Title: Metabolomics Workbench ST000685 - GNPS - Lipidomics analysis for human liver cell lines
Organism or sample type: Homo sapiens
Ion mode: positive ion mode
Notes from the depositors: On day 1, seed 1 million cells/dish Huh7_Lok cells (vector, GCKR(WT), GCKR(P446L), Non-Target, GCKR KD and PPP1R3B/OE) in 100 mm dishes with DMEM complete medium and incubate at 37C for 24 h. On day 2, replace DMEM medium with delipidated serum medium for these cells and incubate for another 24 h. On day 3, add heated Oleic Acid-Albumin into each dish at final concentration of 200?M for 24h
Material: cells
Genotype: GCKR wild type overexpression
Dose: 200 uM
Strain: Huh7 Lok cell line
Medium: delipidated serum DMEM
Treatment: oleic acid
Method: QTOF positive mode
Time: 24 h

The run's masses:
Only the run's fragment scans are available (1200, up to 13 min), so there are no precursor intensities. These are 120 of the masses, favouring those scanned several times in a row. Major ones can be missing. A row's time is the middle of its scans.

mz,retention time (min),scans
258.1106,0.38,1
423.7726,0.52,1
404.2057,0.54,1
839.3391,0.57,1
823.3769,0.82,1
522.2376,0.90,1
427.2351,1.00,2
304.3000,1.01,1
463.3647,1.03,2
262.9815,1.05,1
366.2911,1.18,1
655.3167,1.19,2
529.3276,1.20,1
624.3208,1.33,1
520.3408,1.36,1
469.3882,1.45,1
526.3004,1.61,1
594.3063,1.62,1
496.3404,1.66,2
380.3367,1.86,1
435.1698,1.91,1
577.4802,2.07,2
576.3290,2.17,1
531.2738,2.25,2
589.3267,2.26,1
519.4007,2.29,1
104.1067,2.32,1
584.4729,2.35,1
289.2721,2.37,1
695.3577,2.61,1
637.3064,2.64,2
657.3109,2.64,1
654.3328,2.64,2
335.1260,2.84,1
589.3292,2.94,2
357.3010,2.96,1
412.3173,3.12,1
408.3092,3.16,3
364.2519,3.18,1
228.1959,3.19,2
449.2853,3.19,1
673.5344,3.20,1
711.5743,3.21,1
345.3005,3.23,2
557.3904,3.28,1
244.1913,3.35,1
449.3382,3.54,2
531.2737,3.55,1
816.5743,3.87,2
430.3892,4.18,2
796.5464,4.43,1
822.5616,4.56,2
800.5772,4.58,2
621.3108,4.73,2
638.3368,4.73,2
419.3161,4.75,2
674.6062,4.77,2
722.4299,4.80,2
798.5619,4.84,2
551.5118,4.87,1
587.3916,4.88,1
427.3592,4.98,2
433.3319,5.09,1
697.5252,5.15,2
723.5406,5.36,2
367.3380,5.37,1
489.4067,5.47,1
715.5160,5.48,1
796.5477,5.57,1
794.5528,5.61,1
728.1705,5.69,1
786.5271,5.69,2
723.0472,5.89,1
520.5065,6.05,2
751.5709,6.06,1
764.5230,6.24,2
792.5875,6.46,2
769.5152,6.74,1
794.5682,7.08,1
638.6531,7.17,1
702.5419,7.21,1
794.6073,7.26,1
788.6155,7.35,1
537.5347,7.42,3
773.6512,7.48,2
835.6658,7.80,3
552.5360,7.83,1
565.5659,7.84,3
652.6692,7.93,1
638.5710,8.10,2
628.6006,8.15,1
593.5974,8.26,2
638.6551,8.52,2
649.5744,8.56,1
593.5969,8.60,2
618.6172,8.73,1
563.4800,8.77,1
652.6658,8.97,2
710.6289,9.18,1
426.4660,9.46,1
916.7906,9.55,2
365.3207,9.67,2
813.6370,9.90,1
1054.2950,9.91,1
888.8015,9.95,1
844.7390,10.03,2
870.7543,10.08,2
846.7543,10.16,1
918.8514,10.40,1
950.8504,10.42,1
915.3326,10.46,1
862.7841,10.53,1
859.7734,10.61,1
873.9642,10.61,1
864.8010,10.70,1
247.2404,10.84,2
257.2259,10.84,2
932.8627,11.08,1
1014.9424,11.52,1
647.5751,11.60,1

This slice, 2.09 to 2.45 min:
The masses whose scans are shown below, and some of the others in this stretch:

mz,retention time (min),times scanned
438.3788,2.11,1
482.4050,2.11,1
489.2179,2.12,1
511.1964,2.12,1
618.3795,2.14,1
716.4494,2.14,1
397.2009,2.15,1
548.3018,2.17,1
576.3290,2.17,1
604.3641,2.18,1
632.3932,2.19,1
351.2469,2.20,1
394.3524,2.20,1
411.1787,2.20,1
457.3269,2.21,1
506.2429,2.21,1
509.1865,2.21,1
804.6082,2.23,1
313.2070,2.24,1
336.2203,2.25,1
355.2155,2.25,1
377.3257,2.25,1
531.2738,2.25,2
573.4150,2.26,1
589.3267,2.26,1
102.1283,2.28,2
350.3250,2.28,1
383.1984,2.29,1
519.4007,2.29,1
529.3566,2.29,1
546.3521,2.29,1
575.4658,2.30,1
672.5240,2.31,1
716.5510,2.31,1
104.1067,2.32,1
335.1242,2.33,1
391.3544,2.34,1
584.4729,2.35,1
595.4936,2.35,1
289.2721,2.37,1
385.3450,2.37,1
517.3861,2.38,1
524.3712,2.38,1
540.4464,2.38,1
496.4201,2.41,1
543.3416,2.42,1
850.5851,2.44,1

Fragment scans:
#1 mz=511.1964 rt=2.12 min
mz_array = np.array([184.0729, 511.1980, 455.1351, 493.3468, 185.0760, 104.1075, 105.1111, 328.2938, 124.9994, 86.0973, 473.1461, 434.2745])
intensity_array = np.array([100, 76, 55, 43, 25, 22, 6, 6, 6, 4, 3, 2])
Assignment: Neutral losses: C4H8 to 455.1351. Fragments with one fitting formula: 104.1075 C5H14NO+. Commonly read as 104.1075 (choline), though other structures fit.

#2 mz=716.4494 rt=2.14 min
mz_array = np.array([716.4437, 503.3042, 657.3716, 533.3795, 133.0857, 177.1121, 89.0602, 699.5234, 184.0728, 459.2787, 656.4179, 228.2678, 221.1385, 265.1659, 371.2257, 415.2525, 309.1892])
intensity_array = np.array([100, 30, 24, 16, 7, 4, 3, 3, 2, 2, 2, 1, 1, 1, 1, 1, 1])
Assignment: Neutral losses: C3H9N to 657.3716. Fragments with one fitting formula: 89.0602 C4H9O2+.

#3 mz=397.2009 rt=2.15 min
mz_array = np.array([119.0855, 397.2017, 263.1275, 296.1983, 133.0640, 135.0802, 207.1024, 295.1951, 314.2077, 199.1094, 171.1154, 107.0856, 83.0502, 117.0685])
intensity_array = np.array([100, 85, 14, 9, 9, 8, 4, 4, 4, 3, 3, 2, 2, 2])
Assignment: Composition C24H29O5+; not identified further. Confidence 0.94.
Assigned peaks:
- 119.0855 = C9H11+
- 133.0640 = C9H9O+
- 135.0802 = C9H11O+
- 207.1024 = C12H15O3+
- 263.1275 = C15H19O4+
- 397.2017 = C24H29O5+ precursor
Chance of each structure for C24H30O6 [M+H-H2O]+:
- Dimethyldibenzylidene sorbitol, Cc1ccc(C2OC3COC(c4ccc(C)c(C)c4)OC3C(C(O)CO)O2)cc1C (0.21)
- Cc1ccc(C)c(C2OC3COC(c4cc(C)ccc4C)OC3C(C(O)CO)O2)c1 (0.04)
- something else (0.75)

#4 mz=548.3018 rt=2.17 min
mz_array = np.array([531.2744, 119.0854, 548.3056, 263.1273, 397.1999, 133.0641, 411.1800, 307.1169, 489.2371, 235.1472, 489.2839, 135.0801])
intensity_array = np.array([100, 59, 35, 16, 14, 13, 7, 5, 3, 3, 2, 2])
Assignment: Likely formula C33H38O6 ([M+NH4]+, ion C33H42NO6+). Confidence 0.90.
Assigned peaks:
- 119.0854 = C9H11+
- 133.0641 = C9H9O+
- 263.1273 = C15H19O4+
- 307.1169 = C16H19O6+
- 397.1999 = C24H29O5+
- 411.1800 = C24H27O6+
- 531.2744 = C33H39O6+ (loss of NH3)
- 548.3056 = C33H42NO6+ precursor

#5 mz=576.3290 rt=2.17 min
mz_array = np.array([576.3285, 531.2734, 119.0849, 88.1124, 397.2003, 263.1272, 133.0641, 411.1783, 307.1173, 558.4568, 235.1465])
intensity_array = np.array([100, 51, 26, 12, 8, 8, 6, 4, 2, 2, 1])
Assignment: Fragments with one fitting formula: 119.0849 C9H11+, 88.1124 C5H14N+. Tentative formulas, best first: C28H51NO9P+ 0.39.

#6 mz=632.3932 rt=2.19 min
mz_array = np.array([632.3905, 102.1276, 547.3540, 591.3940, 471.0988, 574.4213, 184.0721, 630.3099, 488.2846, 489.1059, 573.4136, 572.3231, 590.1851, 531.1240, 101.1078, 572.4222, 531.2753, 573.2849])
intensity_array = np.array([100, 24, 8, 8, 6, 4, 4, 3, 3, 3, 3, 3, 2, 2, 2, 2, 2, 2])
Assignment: Fragments with one fitting formula: 102.1276 C6H16N+, 101.1078 C5H13N2+.

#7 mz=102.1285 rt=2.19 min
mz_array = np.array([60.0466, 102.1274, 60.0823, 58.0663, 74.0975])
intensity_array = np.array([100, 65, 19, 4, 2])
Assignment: Tentative composition C6H16N+. Much of the strong signal is not assigned to this ion.

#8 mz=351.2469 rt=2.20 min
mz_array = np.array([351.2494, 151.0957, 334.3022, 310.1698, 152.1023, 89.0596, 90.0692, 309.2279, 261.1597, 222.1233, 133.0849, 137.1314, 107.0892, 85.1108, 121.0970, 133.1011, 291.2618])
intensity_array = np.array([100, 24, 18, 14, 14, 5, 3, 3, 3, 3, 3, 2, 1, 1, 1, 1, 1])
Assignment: Fragments with one fitting formula: 137.1314 C10H17+, 89.0596 C4H9O2+. Commonly read as 89.0596 (polyethylene glycol unit), though other structures fit.

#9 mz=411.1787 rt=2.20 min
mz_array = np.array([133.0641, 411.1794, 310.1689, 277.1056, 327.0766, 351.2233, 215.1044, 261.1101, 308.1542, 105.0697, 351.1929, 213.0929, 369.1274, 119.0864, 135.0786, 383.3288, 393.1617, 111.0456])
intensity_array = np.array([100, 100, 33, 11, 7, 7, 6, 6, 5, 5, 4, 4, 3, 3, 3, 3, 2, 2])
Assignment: Tentative composition C24H27O6+. Confidence 0.59.
Assigned peaks:
- 105.0697 = C8H9+
- 133.0641 = C9H9O+
- 261.1101 = C15H17O4+
- 277.1056 = C15H17O5+
- 411.1794 = C24H27O6+ precursor

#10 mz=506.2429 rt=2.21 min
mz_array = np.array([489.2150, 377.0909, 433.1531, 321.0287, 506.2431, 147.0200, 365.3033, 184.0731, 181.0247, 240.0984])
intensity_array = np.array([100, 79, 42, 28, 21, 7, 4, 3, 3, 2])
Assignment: Likely formula C23H38O7P2 ([M+NH4]+, ion C23H42NO7P2+). Confidence 0.81.
Assigned peaks:
- 147.0200 = C5H8O3P+
- 321.0287 = C11H15O7P2+
- 377.0909 = C15H23O7P2+
- 433.1531 = C19H31O7P2+ (loss of C4H11N)
- 489.2150 = C23H39O7P2+ (loss of NH3)
- 506.2431 = C23H42NO7P2+ precursor
Chance of each structure for C23H38O7P2 [M+NH4]+:
- CC(C)(C)c1cc(C(C)(C)C)c(OP2OCC3(CO2)COP(=O)(O)OC3)c(C(C)(C)C)c1 (in silico) (0.18)
- something else (0.82)

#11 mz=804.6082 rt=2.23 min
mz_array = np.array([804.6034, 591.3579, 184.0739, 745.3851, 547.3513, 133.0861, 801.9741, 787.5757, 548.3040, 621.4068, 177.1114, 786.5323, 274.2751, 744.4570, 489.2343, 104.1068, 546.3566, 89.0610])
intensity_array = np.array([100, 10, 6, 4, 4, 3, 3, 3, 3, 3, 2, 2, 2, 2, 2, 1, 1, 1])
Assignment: Fragments with one fitting formula: 133.0861 C6H13O3+, 104.1068 C5H14NO+. Commonly read as 133.0861 (polyethylene glycol unit), 104.1068 (choline), though other structures fit.

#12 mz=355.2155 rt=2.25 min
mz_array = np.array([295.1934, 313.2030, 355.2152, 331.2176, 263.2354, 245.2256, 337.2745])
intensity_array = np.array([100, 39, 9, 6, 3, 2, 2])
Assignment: Neutral losses: C2H2O to 313.2030, C2H4O2 to 295.1934.

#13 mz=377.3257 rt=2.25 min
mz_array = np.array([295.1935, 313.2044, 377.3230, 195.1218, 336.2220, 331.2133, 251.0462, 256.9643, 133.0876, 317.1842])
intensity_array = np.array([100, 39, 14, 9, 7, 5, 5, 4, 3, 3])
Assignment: Composition C21H45O5+; not identified further. Another ion of the same compound would help confirm this.

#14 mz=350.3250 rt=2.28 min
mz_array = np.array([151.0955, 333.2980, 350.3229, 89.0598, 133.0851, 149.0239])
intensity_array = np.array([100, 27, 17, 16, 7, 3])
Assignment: [M+NH4]+ of C19H40O4; a weak lead is 2-[2-(2-tridecoxyethoxy)ethoxy]ethanol, CCCCCCCCCCCCCOCCOCCOCCO or something close to it. Confidence 0.51. Class: Organooxygen compounds.
Assigned peaks:
- 151.0955 = C6H15O4+
- 333.2980 = C19H41O4+ (loss of NH3)
- 350.3229 = C19H44NO4+ precursor

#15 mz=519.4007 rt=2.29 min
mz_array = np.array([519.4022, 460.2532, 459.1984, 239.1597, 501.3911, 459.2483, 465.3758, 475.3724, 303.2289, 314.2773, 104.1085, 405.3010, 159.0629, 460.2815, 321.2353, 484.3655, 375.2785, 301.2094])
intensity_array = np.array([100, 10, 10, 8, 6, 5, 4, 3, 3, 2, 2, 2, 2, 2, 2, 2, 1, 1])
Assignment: Neutral losses: H2O to 501.3911.

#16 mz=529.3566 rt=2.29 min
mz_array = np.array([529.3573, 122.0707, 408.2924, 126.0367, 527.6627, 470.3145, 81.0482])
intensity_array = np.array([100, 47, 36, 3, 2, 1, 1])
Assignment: Likely formula C30H49N4O2S ([M]+, ion C30H49N4O2S+). Confidence 0.88.
Assigned peaks:
- 122.0707 = C6H8N3+
- 126.0367 = C6H8NS+
- 408.2924 = C24H42NO2S+
- 529.3573 = C30H49N4O2S+ precursor
Chance of each structure for C30H49N4O2S [M]+:
- CCCCCCCCC=CCCCCCCCC(=O)OCCc1sc[n+](Cc2cnc(C)nc2N)c1C (in silico) (0.14)
- something else (0.86)

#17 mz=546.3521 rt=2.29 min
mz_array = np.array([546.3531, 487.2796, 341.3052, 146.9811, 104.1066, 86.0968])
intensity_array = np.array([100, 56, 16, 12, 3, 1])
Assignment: Probably LPC 18:0, C26H54NO7P, as [M+Na]+. Confidence 0.74.
Assigned peaks:
- 104.1066 = C5H14NO+
- 146.9811 = C2H5NaO4P+
- 341.3052 = C21H41O3+
- 487.2796 = C23H45NaO7P+ (loss of C3H9N)
- 546.3531 = C26H54NNaO7P+ precursor

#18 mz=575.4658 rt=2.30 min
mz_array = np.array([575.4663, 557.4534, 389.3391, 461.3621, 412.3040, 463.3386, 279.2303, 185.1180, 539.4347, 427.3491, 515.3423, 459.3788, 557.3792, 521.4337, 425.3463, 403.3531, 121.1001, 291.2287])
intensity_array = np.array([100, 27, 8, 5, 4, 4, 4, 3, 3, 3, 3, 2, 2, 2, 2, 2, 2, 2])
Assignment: Tentative composition C36H63O5+. Confidence 0.54.
Assigned peaks:
- 121.1001 = C9H13+
- 279.2303 = C18H31O2+
- 389.3391 = C26H45O2+
- 461.3621 = C29H49O4+
- 463.3386 = C28H47O5+
- 521.4337 = C36H57O2+ (loss of 3 H2O)
- 557.4534 = C36H61O4+ (loss of H2O)
- 575.4663 = C36H63O5+ precursor

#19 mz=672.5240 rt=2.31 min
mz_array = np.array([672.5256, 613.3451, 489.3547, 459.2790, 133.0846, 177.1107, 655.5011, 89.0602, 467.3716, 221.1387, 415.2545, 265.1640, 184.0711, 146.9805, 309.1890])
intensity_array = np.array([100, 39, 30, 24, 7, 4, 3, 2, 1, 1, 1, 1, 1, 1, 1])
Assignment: Composition C34H74NO11+; not identified further. A better scan would help confirm this.

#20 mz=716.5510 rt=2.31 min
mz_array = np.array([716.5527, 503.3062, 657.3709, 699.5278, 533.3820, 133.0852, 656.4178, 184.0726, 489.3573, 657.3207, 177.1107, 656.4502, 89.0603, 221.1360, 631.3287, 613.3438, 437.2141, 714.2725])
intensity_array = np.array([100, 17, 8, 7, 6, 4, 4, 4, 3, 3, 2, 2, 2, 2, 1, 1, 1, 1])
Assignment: [M+NH4]+ of C36H74O12; a weak lead is CCCCCCCCCCCCCCOCCOCCOCCOCCOCCOCCOCCOCCOCCOCCOCCO or something close to it. Confidence 0.58. Class: Organooxygen compounds.
Assigned peaks:
- 89.0603 = C4H9O2+
- 133.0852 = C6H13O3+
- 177.1107 = C8H17O4+
- 503.3062 = C22H47O12+
- 699.5278 = C36H75O12+ (loss of NH3)
- 716.5527 = C36H78NO12+ precursor

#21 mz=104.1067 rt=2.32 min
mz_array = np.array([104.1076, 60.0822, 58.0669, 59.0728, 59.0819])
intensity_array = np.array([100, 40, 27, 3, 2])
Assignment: Composition C5H14NO+; not identified further. A better scan would help confirm this.

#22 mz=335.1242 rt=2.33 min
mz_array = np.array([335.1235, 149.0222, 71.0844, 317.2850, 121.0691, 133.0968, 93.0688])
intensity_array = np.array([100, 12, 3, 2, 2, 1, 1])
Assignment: Likely Benzyl butyl phthalate, CCCCOC(=O)c1ccccc1C(=O)OCc1ccccc1 or a close isomer (C19H20O4, [M+Na]+). Confidence 0.76. Class: Benzene and substituted derivatives. Another ion of the same compound would help confirm this.
Assigned peaks:
- 71.0844 = C5H11+
- 93.0688 = C7H9+
- 149.0222 = C8H5O3+
- 335.1235 = C19H20NaO4+ precursor

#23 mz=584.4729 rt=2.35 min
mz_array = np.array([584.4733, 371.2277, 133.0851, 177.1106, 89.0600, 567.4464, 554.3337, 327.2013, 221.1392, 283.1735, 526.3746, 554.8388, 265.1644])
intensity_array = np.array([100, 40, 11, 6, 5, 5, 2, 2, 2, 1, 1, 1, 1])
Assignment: [M+NH4]+ of C30H62O9; a weak lead is CCCCCCCCCCCCCCOCCOCCOCCOCCOCCOCCOCCOCCO or something close to it. Confidence 0.51. Class: Organooxygen compounds.
Assigned peaks:
- 89.0600 = C4H9O2+
- 133.0851 = C6H13O3+
- 177.1106 = C8H17O4+
- 221.1392 = C10H21O5+
- 327.2013 = C14H31O8+
- 371.2277 = C16H35O9+
- 567.4464 = C30H63O9+ (loss of NH3)
- 584.4733 = C30H66NO9+ precursor
Chance of each structure for C30H62O9 [M+NH4]+:
- CCCCCCCCCCCCCCOCCOCCOCCOCCOCCOCCOCCOCCO (0.39)
- CCCCCCCCCCCCC(C)OCCOCCOCCOCCOCCOCCOCCOCCO (in silico) (0.05)
- something else (0.56)

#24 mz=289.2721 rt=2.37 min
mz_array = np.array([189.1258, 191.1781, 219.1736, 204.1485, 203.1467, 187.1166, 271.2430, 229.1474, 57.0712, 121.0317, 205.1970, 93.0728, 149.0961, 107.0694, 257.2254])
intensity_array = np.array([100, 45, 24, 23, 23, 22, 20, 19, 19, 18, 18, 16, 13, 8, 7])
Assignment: Fragments with one fitting formula: 107.0694 C4H11O3+.

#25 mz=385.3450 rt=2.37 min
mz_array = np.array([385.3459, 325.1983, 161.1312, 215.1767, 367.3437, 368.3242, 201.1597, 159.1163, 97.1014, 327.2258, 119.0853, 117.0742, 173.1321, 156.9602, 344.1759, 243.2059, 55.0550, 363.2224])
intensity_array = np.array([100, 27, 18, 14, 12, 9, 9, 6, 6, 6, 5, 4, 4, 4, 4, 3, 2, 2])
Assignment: Fragments with one fitting formula: 173.1321 C13H17+, 159.1163 C12H15+, 119.0853 C9H11+, 97.1014 C7H13+, 55.0550 C4H7+.

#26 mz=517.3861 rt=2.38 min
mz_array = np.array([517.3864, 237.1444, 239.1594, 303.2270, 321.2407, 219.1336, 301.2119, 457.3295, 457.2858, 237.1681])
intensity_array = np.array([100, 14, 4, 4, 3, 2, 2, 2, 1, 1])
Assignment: Tentative composition C30H54NaO5+. Confidence 0.57.
Assigned peaks:
- 237.1444 = C12H22NaO3+
- 237.1681 = C11H25O5+
- 301.2119 = C18H30NaO2+
- 303.2270 = C18H32NaO2+
- 457.3295 = C27H46NaO4+ (loss of C3H8O)
- 517.3864 = C30H54NaO5+ precursor

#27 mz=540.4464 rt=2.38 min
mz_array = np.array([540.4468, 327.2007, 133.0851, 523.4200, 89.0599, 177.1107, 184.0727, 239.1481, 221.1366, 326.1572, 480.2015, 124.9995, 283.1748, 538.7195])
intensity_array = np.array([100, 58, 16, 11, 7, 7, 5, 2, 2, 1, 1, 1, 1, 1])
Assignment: Likely formula C28H58O8 ([M+NH4]+, ion C28H62NO8+). Confidence 0.87.
Assigned peaks:
- 327.2007 = C14H31O8+
- 523.4200 = C28H59O8+ (loss of NH3)
- 540.4468 = C28H62NO8+ precursor
Chance of each structure for C28H58O8 [M+NH4]+:
- CCCCCCCCCCCCCCOCCOCCOCCOCCOCCOCCOCCO (0.26)
- CCCCCCCCCCCCC(C)OCCOCCOCCOCCOCCOCCOCCO (in silico) (0.06)
- something else (0.68)

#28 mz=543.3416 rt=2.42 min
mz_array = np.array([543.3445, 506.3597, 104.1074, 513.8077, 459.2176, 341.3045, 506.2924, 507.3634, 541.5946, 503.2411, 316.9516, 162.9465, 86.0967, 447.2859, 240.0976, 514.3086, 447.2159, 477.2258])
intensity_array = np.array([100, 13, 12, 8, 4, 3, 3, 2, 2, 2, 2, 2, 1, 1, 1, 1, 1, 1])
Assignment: Fragments with one fitting formula: 104.1074 C5H14NO+, 86.0967 C5H12N+. Commonly read as 104.1074 (choline), though other structures fit.

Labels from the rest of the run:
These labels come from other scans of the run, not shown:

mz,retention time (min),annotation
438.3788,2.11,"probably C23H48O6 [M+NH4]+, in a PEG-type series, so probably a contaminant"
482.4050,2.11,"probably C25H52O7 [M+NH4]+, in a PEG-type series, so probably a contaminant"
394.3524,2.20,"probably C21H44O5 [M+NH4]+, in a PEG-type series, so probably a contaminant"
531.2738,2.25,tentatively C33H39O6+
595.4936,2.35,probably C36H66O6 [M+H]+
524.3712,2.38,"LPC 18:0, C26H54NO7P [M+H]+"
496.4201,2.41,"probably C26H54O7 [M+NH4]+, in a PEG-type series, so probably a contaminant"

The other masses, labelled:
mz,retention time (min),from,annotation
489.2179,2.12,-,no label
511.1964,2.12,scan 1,no label
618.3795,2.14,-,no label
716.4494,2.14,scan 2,no label
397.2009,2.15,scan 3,C24H29O5+
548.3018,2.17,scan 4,probably C33H38O6 [M+NH4]+
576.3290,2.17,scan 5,no label
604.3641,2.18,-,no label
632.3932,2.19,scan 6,no label
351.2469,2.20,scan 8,no label
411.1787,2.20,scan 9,tentatively C24H27O6+
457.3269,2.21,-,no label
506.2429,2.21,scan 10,probably C23H38O7P2 [M+NH4]+
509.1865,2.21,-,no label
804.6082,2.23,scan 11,no label
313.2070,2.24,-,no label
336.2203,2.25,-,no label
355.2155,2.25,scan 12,no label
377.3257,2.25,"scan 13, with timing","probably [M+H]+ of the molecule that gives 394.3524 (C21H44O5), in a PEG-type series, so probably a contaminant"
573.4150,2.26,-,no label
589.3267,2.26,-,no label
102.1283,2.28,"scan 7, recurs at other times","tentatively C6H16N+ (the spectrum may be mixed) (perhaps background, or a peak's tail)"
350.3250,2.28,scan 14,"tentatively 2-[2-(2-tridecoxyethoxy)ethoxy]ethanol or an isomer, C19H40O4 [M+NH4]+, usually a lab contaminant"
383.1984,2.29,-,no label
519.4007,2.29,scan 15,no label
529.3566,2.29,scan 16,probably C30H49N4O2S [M]+
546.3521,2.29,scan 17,"likely LPC 18:0, C26H54NO7P [M+Na]+"
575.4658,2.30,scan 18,tentatively C36H63O5+
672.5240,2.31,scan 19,probably C34H74NO11+
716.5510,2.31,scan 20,"tentatively CCCCCCCCCCCCCCOCCOCCOCCOCCOCCOCCOCCOCCOCCOCCOCCO or an isomer, C36H74O12 [M+NH4]+, usually a lab contaminant"
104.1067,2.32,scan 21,probably C5H14NO+
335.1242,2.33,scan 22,"likely Benzyl butyl phthalate or an isomer, C19H20O4 [M+Na]+, usually a lab contaminant"
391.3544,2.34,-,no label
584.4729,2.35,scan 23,"tentatively CCCCCCCCCCCCCCOCCOCCOCCOCCOCCOCCOCCOCCO or an isomer, C30H62O9 [M+NH4]+, usually a lab contaminant"
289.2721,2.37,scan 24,no label
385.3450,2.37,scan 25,no label
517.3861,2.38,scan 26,tentatively C30H54NaO5+
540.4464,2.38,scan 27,"probably C28H58O8 [M+NH4]+, in a PEG-type series, so probably a contaminant"
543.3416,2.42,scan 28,no label
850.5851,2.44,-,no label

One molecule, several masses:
- At 2.20 min, 2 masses probably come from one molecule, C21H44O5, in a PEG-type series, so probably a contaminant: 394.3524 [M+NH4]+ and 377.3257 [M+H]+.